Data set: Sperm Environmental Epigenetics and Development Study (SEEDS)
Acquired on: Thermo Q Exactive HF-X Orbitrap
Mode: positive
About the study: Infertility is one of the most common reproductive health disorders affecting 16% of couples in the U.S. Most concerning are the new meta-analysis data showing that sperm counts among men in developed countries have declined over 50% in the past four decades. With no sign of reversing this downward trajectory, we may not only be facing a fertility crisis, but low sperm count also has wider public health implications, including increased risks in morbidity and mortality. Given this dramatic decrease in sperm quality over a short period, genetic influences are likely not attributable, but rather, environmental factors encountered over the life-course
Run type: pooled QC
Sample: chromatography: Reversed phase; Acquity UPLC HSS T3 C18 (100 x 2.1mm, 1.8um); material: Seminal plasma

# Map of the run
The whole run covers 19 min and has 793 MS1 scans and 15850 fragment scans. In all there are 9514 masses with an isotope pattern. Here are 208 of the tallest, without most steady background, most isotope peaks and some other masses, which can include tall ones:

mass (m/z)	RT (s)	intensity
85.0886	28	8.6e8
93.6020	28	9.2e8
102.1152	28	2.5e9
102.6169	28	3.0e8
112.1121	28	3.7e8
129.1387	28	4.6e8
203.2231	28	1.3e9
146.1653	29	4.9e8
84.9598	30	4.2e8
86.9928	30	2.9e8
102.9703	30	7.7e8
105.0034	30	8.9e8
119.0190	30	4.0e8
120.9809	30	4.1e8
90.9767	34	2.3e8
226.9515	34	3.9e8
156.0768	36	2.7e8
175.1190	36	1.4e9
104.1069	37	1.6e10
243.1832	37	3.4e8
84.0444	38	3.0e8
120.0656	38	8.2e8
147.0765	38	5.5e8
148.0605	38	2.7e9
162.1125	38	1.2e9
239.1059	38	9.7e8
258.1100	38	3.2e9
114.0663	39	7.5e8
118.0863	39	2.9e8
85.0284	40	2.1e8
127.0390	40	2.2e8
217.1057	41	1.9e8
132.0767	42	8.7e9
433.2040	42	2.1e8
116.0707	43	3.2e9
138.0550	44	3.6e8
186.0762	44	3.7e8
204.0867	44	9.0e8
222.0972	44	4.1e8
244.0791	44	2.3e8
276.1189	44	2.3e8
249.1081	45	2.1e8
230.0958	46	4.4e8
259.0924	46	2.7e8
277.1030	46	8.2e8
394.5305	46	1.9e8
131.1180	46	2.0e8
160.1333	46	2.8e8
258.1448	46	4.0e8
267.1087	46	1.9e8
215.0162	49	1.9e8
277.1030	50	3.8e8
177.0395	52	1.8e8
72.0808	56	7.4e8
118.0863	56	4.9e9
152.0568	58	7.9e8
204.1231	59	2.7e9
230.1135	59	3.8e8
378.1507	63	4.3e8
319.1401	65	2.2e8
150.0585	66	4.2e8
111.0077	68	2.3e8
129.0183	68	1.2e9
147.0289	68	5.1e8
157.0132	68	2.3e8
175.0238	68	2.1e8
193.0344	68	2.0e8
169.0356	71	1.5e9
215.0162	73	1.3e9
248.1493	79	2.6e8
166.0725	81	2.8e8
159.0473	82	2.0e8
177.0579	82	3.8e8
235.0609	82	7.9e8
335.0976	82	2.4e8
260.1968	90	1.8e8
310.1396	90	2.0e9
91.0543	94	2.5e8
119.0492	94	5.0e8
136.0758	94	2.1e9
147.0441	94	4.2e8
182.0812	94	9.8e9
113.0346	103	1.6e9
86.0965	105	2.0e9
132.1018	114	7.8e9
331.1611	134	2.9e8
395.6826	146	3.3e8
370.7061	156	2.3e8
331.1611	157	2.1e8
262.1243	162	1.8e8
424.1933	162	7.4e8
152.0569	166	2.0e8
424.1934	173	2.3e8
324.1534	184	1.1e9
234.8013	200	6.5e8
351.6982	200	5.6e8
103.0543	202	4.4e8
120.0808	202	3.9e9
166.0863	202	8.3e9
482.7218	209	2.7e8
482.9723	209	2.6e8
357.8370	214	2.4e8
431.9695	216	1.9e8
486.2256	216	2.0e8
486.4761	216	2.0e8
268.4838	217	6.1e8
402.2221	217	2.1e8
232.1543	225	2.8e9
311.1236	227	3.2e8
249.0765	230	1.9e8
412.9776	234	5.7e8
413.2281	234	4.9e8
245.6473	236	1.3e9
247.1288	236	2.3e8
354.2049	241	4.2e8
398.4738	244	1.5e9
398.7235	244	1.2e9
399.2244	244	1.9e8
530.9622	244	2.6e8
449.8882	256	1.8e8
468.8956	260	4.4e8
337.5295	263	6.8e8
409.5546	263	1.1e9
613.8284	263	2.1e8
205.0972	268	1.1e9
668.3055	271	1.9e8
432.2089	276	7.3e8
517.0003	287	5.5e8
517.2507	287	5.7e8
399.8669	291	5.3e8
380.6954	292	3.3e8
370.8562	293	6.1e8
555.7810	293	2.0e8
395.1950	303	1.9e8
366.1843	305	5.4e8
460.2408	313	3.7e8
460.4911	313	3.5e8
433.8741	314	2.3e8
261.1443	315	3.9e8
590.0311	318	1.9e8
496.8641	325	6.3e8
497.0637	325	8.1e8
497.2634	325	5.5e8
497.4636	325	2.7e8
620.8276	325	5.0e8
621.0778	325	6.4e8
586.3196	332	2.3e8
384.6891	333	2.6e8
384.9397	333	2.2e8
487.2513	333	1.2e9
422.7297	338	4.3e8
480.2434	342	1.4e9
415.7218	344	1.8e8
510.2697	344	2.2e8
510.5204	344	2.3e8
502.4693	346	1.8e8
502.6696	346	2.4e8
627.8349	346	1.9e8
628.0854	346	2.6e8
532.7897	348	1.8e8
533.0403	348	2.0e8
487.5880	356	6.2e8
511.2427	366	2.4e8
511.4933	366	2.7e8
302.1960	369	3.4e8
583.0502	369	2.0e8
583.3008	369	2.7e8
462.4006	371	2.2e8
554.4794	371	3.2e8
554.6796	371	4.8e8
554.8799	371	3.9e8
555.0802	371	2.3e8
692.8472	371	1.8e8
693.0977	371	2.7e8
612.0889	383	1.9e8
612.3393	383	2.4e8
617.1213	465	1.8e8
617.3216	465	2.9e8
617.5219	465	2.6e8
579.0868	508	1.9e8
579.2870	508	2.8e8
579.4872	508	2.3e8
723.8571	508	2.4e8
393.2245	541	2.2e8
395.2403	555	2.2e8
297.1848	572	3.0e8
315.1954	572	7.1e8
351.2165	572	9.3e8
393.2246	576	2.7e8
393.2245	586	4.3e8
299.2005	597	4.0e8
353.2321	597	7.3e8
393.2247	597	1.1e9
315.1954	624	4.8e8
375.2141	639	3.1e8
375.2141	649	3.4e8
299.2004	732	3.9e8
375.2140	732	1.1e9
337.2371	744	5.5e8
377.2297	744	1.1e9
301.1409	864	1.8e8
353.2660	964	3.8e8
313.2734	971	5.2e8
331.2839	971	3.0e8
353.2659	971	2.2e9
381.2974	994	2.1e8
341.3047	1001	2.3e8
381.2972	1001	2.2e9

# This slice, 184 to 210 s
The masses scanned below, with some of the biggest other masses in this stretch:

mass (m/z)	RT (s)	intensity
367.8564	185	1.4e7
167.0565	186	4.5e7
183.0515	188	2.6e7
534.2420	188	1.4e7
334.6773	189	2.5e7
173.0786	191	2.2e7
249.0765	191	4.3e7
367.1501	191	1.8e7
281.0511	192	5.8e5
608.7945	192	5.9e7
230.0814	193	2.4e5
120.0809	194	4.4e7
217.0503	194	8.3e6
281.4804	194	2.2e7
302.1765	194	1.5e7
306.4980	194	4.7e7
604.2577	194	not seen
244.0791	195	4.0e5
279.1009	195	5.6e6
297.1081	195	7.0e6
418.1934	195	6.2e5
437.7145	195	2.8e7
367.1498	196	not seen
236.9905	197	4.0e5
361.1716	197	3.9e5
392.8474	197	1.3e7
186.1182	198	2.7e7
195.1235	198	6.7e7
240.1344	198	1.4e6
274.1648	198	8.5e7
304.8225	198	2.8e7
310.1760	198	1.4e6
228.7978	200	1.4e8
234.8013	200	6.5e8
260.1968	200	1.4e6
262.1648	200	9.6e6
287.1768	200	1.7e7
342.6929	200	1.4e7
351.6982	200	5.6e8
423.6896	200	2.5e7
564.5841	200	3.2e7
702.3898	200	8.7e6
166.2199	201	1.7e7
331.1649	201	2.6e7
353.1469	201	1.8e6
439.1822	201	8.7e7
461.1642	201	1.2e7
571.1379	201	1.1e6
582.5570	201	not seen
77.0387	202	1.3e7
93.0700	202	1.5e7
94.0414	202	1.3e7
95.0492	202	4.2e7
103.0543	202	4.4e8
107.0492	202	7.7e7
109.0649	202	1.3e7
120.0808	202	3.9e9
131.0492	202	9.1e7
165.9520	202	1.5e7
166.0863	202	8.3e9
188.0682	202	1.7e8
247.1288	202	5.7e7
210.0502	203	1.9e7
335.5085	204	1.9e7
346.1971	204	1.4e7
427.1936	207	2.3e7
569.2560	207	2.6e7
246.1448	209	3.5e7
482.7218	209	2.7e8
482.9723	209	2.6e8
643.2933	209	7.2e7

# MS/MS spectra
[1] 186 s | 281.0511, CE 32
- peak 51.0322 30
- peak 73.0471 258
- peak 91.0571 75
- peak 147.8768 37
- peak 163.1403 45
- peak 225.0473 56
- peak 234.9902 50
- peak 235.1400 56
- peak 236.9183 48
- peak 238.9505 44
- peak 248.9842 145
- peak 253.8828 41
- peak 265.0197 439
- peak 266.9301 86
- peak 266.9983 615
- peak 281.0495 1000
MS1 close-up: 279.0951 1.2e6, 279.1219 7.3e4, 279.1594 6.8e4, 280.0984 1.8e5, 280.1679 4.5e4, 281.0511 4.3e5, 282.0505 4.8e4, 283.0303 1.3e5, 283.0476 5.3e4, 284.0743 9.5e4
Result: Reads as siloxane background ion.

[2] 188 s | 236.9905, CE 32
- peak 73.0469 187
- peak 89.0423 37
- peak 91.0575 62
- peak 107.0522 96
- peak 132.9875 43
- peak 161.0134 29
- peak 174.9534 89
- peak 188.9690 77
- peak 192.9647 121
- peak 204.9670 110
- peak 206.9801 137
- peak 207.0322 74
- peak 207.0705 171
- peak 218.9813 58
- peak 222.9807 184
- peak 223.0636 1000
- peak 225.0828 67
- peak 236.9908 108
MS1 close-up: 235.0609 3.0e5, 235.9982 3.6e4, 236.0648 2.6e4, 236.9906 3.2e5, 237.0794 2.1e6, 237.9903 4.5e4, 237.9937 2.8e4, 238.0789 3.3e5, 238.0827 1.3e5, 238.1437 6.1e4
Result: Reads as siloxane background ion. The spectrum may be mixed.

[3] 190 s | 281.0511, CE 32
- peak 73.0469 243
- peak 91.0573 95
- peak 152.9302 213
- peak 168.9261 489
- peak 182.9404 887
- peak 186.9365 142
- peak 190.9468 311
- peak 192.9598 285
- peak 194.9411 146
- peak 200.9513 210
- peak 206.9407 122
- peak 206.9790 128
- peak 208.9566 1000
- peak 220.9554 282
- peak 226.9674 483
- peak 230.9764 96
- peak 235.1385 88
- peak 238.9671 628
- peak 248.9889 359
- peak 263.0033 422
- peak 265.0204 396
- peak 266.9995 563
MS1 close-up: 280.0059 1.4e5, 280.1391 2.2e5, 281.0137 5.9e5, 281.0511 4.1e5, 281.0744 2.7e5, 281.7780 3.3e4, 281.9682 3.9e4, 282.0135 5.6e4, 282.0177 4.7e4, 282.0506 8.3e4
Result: Reads as inorganic or metal-containing ion. The spectrum may be mixed.

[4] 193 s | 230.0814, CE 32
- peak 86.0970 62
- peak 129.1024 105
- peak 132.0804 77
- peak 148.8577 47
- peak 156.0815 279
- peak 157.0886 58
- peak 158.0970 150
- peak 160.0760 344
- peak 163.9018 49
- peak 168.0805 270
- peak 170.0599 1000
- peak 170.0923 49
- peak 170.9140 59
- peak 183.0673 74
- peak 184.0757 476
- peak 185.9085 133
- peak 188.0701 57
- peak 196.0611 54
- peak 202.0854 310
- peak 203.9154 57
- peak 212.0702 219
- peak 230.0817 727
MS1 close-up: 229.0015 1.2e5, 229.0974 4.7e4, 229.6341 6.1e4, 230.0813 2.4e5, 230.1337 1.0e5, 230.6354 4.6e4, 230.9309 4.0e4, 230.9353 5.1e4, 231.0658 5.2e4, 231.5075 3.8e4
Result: Level 4: C13H12NO3+.
Peaks:
- 132.0804: C9H10N+ (loss of C4H2O3)
- 156.0815: C11H10N+ (loss of C2H2O3)
- 158.0970: C11H12N+ (loss of C2O3)
- 160.0760: C10H10NO+ (loss of C3H2O2)
- 168.0805: C12H10N+ (loss of CH2O3)
- 170.0599: C11H8NO+ (loss of C2H4O2)
- 184.0757: C12H10NO+ (loss of CH2O2)
- 188.0701: C11H10NO2+ (loss of C2H2O)
- 202.0854: C12H12NO2+ (loss of CO)
- 212.0702: C13H10NO2+ (loss of H2O)
- 230.0817: C13H12NO3+ (precursor)

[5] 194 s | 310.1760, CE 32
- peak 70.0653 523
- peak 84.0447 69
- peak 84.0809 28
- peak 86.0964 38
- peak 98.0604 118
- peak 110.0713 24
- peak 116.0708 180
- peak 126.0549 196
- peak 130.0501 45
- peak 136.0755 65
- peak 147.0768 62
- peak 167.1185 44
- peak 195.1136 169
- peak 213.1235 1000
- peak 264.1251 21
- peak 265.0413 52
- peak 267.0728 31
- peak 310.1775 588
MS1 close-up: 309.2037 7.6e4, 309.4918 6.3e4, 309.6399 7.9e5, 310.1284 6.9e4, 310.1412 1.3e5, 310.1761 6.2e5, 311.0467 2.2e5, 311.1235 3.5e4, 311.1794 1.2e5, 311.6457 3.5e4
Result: [M+H]+ of C15H23N3O4; probably Pro-Pro-Pro, O=C(O)C1CCCN1C(=O)C1CCCN1C(=O)C1CCCN1 or a near isomer. Class: Polypeptides. The spectrum may be mixed.
Peaks:
- 70.0653: C4H8N+
- 84.0447: C4H6NO+
- 98.0604: C5H8NO+
- 116.0708: C5H10NO2+
- 126.0549: C6H8NO2+
- 130.0501: C5H8NO3+
- 136.0755: C8H10NO+
- 147.0768: C5H11N2O3+
- 167.1185: C9H15N2O+
- 195.1136: C10H15N2O2+
- 213.1235: C10H17N2O3+ (loss of C5H7NO)
- 310.1775: C15H24N3O4+ (precursor)

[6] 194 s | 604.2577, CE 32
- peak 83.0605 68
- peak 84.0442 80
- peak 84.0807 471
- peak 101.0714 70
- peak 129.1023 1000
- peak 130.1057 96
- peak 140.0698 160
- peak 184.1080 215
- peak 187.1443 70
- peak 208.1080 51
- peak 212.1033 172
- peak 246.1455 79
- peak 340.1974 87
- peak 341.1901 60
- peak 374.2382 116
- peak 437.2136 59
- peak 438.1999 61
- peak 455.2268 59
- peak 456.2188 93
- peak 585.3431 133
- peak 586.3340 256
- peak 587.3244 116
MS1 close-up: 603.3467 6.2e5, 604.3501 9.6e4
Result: Likely formula C23H37N7O12 ([M+H]+, ion C23H38N7O12+). Class: Polypeptides. A better scan would help confirm this.
Peaks:
- 83.0605: C4H7N2+
- 84.0442: C4H6NO+
- 84.0807: C5H10N+
- 101.0714: C4H9N2O+
- 129.1023: C6H13N2O+
- 140.0698: C7H10NO2+
- 184.1080: C8H14N3O2+
- 187.1443: C9H19N2O2+
- 208.1080: C10H14N3O2+
- 212.1033: C9H14N3O3+
- 456.2188: C17H34N3O11+

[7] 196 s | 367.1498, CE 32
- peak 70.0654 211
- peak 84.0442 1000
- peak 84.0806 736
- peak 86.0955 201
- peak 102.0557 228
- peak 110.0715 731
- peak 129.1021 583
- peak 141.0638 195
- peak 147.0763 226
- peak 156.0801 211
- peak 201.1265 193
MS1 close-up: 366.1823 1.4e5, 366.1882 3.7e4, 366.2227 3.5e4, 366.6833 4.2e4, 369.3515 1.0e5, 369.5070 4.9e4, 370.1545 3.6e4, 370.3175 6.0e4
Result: [M+H]+ of C17H22N2O7; a weak lead is 1-beta-D-Glucopyranosyl-L-tryptophan, NC(Cc1cn(C2OC(CO)C(O)C(O)C2O)c2ccccc12)C(=O)O or something close to it. A better scan would help confirm this.
Peaks:
- 70.0654: C4H8N+
- 84.0442: C4H6NO+
- 84.0806: C5H10N+
- 86.0955: C5H12N+
- 102.0557: C4H8NO2+
- 129.1021: C6H13N2O+
- 147.0763: C5H11N2O3+
- 156.0801: C11H10N+

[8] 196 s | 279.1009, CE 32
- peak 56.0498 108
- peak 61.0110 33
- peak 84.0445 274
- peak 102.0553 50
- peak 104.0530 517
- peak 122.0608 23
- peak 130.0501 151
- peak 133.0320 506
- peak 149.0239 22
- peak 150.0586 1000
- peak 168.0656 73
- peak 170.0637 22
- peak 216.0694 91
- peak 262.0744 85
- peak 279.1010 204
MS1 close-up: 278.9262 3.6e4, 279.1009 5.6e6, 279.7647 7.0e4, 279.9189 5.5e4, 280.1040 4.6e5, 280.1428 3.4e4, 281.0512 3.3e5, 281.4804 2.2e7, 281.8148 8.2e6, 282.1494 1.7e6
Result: gamma-Glutamylmethionine, C10H18N2O5S, [M+H]+, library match (level 2). SMILES C(CC(N)C(=O)O)C(O)=NC(CCSC)C(=O)O A positional isomer or stereoisomer could give the same spectrum. Belongs to Organic acids and derivatives > Carboxylic acids and derivatives.
Peaks:
- 56.0498: C3H6N+
- 61.0110: C2H5S+
- 84.0445: C4H6NO+
- 102.0553: C4H8NO2+ (*CCC(N)C(=O)O)
- 104.0530: C4H10NS+
- 122.0608: C7H8NO+
- 130.0501: C5H8NO3+
- 133.0320: C5H9O2S+ (*C(CCSC)C(=O)O)
- 150.0586: C5H12NO2S+
- 168.0656: C8H10NO3+
- 170.0637: C8H12NOS+
- 216.0694: C9H14NO3S+ (loss of CH5NO2)
- 262.0744: C10H16NO5S+ (loss of NH3)
- 279.1010: C10H19N2O5S+ (precursor)

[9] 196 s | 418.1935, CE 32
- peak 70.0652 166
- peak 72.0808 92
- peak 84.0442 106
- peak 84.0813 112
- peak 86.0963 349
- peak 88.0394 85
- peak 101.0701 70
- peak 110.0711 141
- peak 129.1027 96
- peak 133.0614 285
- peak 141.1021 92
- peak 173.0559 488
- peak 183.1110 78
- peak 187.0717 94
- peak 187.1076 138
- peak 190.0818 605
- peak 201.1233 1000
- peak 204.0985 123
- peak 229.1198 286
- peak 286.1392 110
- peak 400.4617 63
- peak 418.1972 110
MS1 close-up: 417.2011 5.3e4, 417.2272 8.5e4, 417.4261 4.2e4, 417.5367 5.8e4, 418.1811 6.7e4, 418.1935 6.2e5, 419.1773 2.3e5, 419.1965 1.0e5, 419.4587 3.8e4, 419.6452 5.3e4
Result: Likely formula C16H27N5O8 ([M+H]+, ion C16H28N5O8+).
Peaks:
- 70.0652: C4H8N+
- 72.0808: C4H10N+
- 84.0442: C4H6NO+
- 84.0813: C5H10N+
- 86.0963: C5H12N+
- 88.0394: C3H6NO2+
- 110.0711: C5H8N3+
- 129.1027: C6H13N2O+
- 133.0614: C4H9N2O3+
- 141.1021: C7H13N2O+
- 173.0559: C6H9N2O4+
- 187.0717: C7H11N2O4+
- 187.1076: C8H15N2O3+
- 190.0818: C6H12N3O4+
- 201.1233: C9H17N2O3+
- 204.0985: C7H14N3O4+
- 286.1392: C12H20N3O5+
- 418.1972: C16H28N5O8+ (precursor)

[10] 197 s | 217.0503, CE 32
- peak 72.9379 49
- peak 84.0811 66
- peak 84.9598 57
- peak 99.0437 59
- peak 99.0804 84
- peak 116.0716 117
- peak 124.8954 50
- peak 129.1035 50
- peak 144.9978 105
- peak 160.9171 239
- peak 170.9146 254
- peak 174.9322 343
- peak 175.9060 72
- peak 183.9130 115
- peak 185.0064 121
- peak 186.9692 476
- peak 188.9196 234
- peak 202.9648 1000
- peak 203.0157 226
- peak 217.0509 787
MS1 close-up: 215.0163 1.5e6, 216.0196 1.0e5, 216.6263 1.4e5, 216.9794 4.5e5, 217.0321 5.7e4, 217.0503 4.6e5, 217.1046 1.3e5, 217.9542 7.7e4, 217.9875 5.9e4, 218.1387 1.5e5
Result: By mass alone: 84.0811 C5H10N+. Formula: undetermined. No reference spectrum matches. The spectrum may be mixed.

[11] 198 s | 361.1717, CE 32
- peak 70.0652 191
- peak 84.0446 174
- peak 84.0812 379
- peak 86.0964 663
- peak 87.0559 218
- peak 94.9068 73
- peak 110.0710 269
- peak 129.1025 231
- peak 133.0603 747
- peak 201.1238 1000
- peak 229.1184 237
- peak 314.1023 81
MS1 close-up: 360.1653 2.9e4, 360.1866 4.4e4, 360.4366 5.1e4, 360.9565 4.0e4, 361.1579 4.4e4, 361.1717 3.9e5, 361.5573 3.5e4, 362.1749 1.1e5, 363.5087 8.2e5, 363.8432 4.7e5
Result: Likely formula C14H24N4O7 ([M+H]+, ion C14H25N4O7+).
Peaks:
- 70.0652: C4H8N+
- 84.0446: C4H6NO+
- 84.0812: C5H10N+
- 86.0964: C5H12N+
- 87.0559: C3H7N2O+
- 110.0710: C5H8N3+
- 129.1025: C6H13N2O+
- 133.0603: C4H9N2O3+
- 201.1238: C9H17N2O3+
- 229.1184: C10H17N2O4+

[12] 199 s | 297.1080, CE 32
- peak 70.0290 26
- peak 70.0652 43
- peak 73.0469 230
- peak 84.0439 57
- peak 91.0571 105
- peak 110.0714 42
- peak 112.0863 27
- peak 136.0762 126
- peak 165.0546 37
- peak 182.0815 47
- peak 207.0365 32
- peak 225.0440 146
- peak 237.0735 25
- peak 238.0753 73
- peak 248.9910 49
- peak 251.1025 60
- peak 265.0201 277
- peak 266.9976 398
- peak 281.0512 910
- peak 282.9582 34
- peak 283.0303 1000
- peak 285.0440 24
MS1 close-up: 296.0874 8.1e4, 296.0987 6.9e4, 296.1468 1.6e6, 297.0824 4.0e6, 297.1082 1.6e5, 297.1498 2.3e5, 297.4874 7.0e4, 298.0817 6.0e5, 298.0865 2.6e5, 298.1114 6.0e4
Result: Reads as siloxane background ion. The spectrum may be mixed.

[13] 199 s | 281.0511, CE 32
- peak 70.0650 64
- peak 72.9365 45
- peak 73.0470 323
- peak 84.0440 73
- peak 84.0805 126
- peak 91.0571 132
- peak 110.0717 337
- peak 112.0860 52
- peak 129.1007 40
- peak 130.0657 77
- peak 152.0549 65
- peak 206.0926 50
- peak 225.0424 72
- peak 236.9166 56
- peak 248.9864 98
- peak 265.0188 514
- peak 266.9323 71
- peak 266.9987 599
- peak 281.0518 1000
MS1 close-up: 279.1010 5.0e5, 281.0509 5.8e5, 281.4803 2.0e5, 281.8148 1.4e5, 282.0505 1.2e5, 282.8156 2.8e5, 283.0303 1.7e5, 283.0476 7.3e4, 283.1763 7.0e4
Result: Reads as siloxane background ion.

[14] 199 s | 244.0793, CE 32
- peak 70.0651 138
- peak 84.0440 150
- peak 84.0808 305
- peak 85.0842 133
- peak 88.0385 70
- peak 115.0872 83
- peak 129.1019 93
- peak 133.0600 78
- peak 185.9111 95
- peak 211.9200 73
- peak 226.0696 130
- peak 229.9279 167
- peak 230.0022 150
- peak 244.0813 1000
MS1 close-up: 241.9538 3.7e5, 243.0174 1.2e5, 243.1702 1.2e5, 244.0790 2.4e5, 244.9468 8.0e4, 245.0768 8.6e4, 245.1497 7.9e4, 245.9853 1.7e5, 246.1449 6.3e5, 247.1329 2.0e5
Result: Neutral losses: H2O to 226.0696. By mass alone: 84.0808 C5H10N+, 84.0440 C4H6NO+, 70.0651 C4H8N+. Formula: undetermined. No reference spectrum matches.

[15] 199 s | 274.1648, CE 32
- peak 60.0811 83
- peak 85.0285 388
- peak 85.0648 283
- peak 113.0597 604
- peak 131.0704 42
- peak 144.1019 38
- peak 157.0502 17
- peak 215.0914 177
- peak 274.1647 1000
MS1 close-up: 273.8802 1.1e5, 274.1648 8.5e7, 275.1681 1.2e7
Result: Lipid: CAR 6:1;O (C13H23NO5, [M+H]+). Only the carbons, unsaturation and extra oxygens of the chain are known.
Peaks:
- 60.0811: C3H10N+
- 85.0285: C4H5O2+
- 85.0648: C5H9O+
- 113.0597: C6H9O2+
- 131.0704: C6H11O3+
- 144.1019: C7H14NO2+
- 215.0914: C10H15O5+ (loss of C3H9N)
- 274.1647: C13H24NO5+ (precursor)

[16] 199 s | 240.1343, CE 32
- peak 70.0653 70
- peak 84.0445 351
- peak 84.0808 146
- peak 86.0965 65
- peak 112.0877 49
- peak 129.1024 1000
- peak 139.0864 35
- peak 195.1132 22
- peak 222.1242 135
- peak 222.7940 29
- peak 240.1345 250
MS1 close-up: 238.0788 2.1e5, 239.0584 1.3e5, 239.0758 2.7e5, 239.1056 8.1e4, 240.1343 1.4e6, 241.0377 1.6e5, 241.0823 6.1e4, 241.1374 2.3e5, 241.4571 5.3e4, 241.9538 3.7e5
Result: Composition C11H18N3O3+; not identified further.
Peaks:
- 70.0653: C4H8N+
- 84.0445: C4H6NO+
- 84.0808: C5H10N+
- 86.0965: C5H12N+
- 112.0877: C5H10N3+
- 129.1024: C6H13N2O+
- 222.1242: C11H16N3O2+ (loss of H2O)
- 240.1345: C11H18N3O3+ (precursor)

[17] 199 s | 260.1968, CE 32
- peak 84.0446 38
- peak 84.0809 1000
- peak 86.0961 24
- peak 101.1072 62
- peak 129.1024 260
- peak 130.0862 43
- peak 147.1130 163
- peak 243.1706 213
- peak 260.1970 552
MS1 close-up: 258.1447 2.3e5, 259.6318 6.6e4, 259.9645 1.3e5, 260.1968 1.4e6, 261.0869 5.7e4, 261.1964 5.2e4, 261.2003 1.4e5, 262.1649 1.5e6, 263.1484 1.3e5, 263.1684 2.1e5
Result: Putatively H-Lys-Leu-OH (C12H25N3O3, [M+H]+): CC(C)CC(NC(=O)C(N)CCCCN)C(=O)O The isomer Lysyl-Isoleucine (CCC(C)C(NC(=O)C(N)CCCCN)C(=O)O) fits about as well.
Peaks:
- 84.0809: C5H10N+
- 86.0961: C5H12N+
- 101.1072: C5H13N2+
- 129.1024: C6H13N2O+
- 130.0862: C6H12NO2+
- 147.1130: C6H15N2O2+
- 243.1706: C12H23N2O3+ (loss of NH3)
- 260.1970: C12H26N3O3+ (precursor)

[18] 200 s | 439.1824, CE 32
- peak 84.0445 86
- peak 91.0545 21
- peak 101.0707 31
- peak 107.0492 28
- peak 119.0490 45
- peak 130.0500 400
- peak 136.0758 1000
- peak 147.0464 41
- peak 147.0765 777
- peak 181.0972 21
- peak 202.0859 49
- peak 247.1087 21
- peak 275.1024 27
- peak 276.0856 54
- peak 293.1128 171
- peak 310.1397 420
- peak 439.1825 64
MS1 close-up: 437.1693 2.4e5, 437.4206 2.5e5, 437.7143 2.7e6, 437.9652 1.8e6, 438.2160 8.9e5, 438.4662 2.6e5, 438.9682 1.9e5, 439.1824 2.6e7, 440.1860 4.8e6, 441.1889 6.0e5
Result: Likely formula C19H26N4O8 ([M+H]+, ion C19H27N4O8+). Class: Carboxylic acids and derivatives.
Peaks:
- 84.0445: C4H6NO+
- 119.0490: C8H7O+
- 130.0500: C5H8NO3+
- 136.0758: C8H10NO+
- 147.0765: C5H11N2O3+
- 202.0859: C12H12NO2+
- 293.1128: C14H17N2O5+
- 310.1397: C14H20N3O5+
- 439.1825: C19H27N4O8+ (precursor)
Ranked candidates for C19H26N4O8 [M+H]+:
- NC(=O)CCC(NC(=O)C(Cc1ccc(O)cc1)NC(=O)CCC(N)C(=O)O)C(=O)O (in silico) 22%
- something else 78%

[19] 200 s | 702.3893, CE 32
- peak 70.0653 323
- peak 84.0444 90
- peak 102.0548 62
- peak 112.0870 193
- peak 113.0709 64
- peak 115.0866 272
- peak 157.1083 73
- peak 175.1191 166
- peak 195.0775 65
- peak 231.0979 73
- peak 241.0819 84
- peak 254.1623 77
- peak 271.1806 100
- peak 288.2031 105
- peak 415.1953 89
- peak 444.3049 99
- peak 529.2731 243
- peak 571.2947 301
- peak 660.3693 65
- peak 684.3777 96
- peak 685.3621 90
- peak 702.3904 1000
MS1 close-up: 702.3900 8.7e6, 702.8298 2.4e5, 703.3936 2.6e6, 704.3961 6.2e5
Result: Likely formula C28H51N11O10 ([M+H]+, ion C28H52N11O10+). Class: Polypeptides.
Peaks:
- 70.0653: C4H8N+
- 84.0444: C4H6NO+
- 102.0548: C4H8NO2+
- 112.0870: C5H10N3+
- 113.0709: C5H9N2O+
- 115.0866: C5H11N2O+
- 157.1083: C6H13N4O+
- 175.1191: C6H15N4O2+
- 195.0775: C9H11N2O3+
- 231.0979: C9H15N2O5+
- 241.0819: C10H13N2O5+
- 271.1806: C17H23N2O+
- 288.2031: C12H26N5O3+
- 444.3049: C18H38N9O4+
- 529.2731: C21H37N8O8+
- 571.2947: C22H39N10O8+
- 660.3693: C27H50N9O10+ (loss of CH2N2)
- 684.3777: C28H50N11O9+ (loss of H2O)
- 685.3621: C28H49N10O10+ (loss of NH3)
- 702.3904: C28H52N11O10+ (precursor)
Ranked candidates for C28H51N11O10 [M+H]+:
- CCC(C)C(NC(=O)C(CCCNC(=N)N)NC(=O)C(CCCNC(=N)N)NC(=O)C(CCC(=O)O)NC(=O)C(N)CCC(=O)O)C(=O)O (in silico) 7%
- CC(C)CC(NC(=O)C(CCCNC(=N)N)NC(=O)C(CCCNC(=N)N)NC(=O)C(CCC(=O)O)NC(=O)C(N)CCC(=O)O)C(=O)O (in silico) 5%
- something else 88%

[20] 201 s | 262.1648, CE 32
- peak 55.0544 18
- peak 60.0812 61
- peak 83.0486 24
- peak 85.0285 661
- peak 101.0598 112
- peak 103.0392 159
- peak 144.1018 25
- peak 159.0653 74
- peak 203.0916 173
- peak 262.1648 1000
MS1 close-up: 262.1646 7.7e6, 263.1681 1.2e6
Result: [M+H]+ of CAR 5:0;O, C12H23NO5 (rule-based lipid annotation).
Peaks:
- 60.0812: C3H10N+
- 85.0285: C4H5O2+
- 101.0598: C5H9O2+
- 103.0392: C4H7O3+
- 159.0653: C7H11O4+
- 203.0916: C9H15O5+ (loss of C3H9N)
- 262.1648: C12H24NO5+ (precursor)

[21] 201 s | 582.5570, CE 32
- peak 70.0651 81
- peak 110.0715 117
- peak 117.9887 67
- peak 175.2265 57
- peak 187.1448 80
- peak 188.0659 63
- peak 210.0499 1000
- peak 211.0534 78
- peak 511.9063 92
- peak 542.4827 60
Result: By mass alone: 110.0715 C5H8N3+, 70.0651 C4H8N+. Formula: undetermined. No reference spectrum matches.

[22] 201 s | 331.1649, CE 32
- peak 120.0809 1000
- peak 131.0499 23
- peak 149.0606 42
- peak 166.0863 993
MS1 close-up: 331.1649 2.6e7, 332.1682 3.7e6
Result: Composition C18H23N2O4+; not identified further. Class: Carboxylic acids and derivatives.
Peaks:
- 120.0809: C8H10N+
- 149.0606: C9H9O2+
- 166.0863: C9H12NO2+

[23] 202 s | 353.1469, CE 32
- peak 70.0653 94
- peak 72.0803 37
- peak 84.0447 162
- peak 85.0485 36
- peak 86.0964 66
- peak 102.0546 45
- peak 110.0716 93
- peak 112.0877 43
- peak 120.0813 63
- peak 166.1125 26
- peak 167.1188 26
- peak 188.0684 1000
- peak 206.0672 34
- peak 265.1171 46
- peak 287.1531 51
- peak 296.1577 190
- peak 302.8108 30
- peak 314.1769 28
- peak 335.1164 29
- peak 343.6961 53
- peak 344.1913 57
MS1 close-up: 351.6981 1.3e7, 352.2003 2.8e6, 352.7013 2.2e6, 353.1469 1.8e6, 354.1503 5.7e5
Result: Tentative composition C18H22N2NaO4+. The spectrum may be mixed.
Peaks:
- 70.0653: C4H8N+
- 84.0447: C4H6NO+
- 86.0964: C5H12N+
- 102.0546: C4H8NO2+
- 120.0813: C8H10N+
- 188.0684: C9H11NNaO2+
- 265.1171: C11H18N2NaO4+ (loss of C7H4)

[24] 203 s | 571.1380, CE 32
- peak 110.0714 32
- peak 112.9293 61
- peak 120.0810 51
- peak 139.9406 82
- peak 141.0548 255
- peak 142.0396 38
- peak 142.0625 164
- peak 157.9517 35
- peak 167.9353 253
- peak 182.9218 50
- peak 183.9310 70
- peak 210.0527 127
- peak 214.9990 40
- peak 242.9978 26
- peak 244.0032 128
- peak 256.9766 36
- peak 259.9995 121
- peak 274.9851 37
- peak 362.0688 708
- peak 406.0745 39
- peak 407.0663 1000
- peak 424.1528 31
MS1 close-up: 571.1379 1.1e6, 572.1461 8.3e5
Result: By mass alone: 141.0548 C7H9O3+, 120.0810 C8H10N+. Formula: undetermined. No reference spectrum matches.

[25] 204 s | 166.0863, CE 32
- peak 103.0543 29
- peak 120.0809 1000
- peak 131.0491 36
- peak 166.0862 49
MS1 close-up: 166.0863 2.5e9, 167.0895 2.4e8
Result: [M+H]+, C9H11NO2, NC(Cc1ccccc1)C(=O)O, Phenylalanine [level 2].
Peaks:
- 103.0543: C8H7+ (loss of CH5NO2)
- 120.0809: C8H10N+ (loss of CH2O2)
- 131.0491: C9H7O+ (loss of H2O + NH3)
- 166.0862: C9H12NO2+ (precursor)

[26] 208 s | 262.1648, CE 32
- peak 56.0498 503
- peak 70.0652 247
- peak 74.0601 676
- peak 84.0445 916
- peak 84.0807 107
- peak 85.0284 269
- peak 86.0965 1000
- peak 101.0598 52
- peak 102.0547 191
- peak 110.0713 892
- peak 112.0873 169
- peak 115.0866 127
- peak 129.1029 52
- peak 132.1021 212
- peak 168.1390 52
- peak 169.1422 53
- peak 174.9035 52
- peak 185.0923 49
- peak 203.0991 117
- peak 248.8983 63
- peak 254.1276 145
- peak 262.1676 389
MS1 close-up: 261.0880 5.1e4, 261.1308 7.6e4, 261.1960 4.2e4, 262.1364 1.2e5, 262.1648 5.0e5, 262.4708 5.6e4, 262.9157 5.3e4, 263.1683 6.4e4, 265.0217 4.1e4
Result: Likely formula C12H23NO5 ([M+H]+, ion C12H24NO5+). A better scan would help confirm this.
Peaks:
- 56.0498: C3H6N+
- 70.0652: C4H8N+
- 74.0601: C3H8NO+
- 84.0445: C4H6NO+
- 84.0807: C5H10N+
- 85.0284: C4H5O2+
- 86.0965: C5H12N+
- 101.0598: C5H9O2+
- 102.0547: C4H8NO2+
- 132.1021: C6H14NO2+
- 168.1390: C10H18NO+ (loss of C2H6O4)
- 262.1676: C12H24NO5+ (precursor)

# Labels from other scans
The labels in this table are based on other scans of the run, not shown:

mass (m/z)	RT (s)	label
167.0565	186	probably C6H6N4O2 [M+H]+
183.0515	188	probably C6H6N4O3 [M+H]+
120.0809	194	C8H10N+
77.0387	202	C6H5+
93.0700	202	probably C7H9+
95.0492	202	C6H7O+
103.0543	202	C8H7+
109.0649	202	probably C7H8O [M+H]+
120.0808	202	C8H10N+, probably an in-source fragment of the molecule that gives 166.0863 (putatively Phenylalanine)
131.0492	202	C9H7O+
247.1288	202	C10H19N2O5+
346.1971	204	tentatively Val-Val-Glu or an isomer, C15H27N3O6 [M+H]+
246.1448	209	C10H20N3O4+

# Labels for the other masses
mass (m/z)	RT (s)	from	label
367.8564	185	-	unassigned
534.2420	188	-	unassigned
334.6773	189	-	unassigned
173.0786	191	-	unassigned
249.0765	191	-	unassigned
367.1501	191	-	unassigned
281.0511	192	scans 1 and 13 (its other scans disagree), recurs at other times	probably a siloxane background ion (perhaps background, or a peak's tail)
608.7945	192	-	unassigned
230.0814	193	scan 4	C13H12NO3+
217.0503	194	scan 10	unassigned
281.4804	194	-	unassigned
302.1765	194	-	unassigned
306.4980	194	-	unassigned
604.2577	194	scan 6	probably C23H37N7O12 [M+H]+ (not in the survey scan, so doubtful)
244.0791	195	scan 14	unassigned
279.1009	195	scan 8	putatively gamma-Glutamylmethionine, C10H18N2O5S [M+H]+
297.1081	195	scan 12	probably a siloxane background ion
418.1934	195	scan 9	probably C16H27N5O8 [M+H]+
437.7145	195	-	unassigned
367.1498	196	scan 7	tentatively 1-beta-D-Glucopyranosyl-L-tryptophan or an isomer, C17H22N2O7 [M+H]+ (not in the survey scan, so doubtful)
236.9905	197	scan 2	probably a siloxane background ion
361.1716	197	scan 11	probably C14H24N4O7 [M+H]+
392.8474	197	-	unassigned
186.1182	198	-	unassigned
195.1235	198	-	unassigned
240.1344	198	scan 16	C11H18N3O3+
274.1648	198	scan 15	CAR 6:1;O, C13H23NO5 [M+H]+
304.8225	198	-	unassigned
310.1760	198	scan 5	likely Pro-Pro-Pro or an isomer, C15H23N3O4 [M+H]+ (the spectrum may be mixed)
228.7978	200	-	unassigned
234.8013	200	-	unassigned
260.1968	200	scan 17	putatively H-Lys-Leu-OH or an isomer, C12H25N3O3 [M+H]+
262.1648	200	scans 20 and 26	CAR 5:0;O, C12H23NO5 [M+H]+
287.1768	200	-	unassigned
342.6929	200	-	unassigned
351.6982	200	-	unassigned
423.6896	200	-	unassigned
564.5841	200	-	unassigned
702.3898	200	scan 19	probably C28H51N11O10 [M+H]+
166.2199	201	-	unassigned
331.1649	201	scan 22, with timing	probably [2M+H]+ of the molecule that gives 166.0863 (putatively Phenylalanine)
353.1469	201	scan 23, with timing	probably [2M+Na]+ of the molecule that gives 166.0863 (putatively Phenylalanine)
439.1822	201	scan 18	probably C19H26N4O8 [M+H]+
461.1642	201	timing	probably [M+Na]+ of the molecule that gives 439.1822 (C19H26N4O8)
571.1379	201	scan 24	unassigned
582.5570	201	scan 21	unassigned
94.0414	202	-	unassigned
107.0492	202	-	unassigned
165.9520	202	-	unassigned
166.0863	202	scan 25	putatively Phenylalanine, C9H11NO2 [M+H]+
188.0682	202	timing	probably [M+Na]+ of the molecule that gives 166.0863 (putatively Phenylalanine)
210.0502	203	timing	probably [M+2Na-H]+ of the molecule that gives 166.0863 (putatively Phenylalanine)
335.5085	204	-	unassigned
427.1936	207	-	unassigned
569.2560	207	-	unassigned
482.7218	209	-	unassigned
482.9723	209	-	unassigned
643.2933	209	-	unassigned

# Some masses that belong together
- At 201 s, 2 masses probably come from one molecule, C19H26N4O8: 439.1822 [M+H]+ and 461.1642 [M+Na]+.
- At 202 s, 6 masses probably come from one molecule, putatively Phenylalanine (C9H11NO2): 166.0863 [M+H]+, 188.0682 [M+Na]+, 210.0502 [M+2Na-H]+, 331.1649 [2M+H]+, 353.1469 [2M+Na]+ and 120.0808 fragment.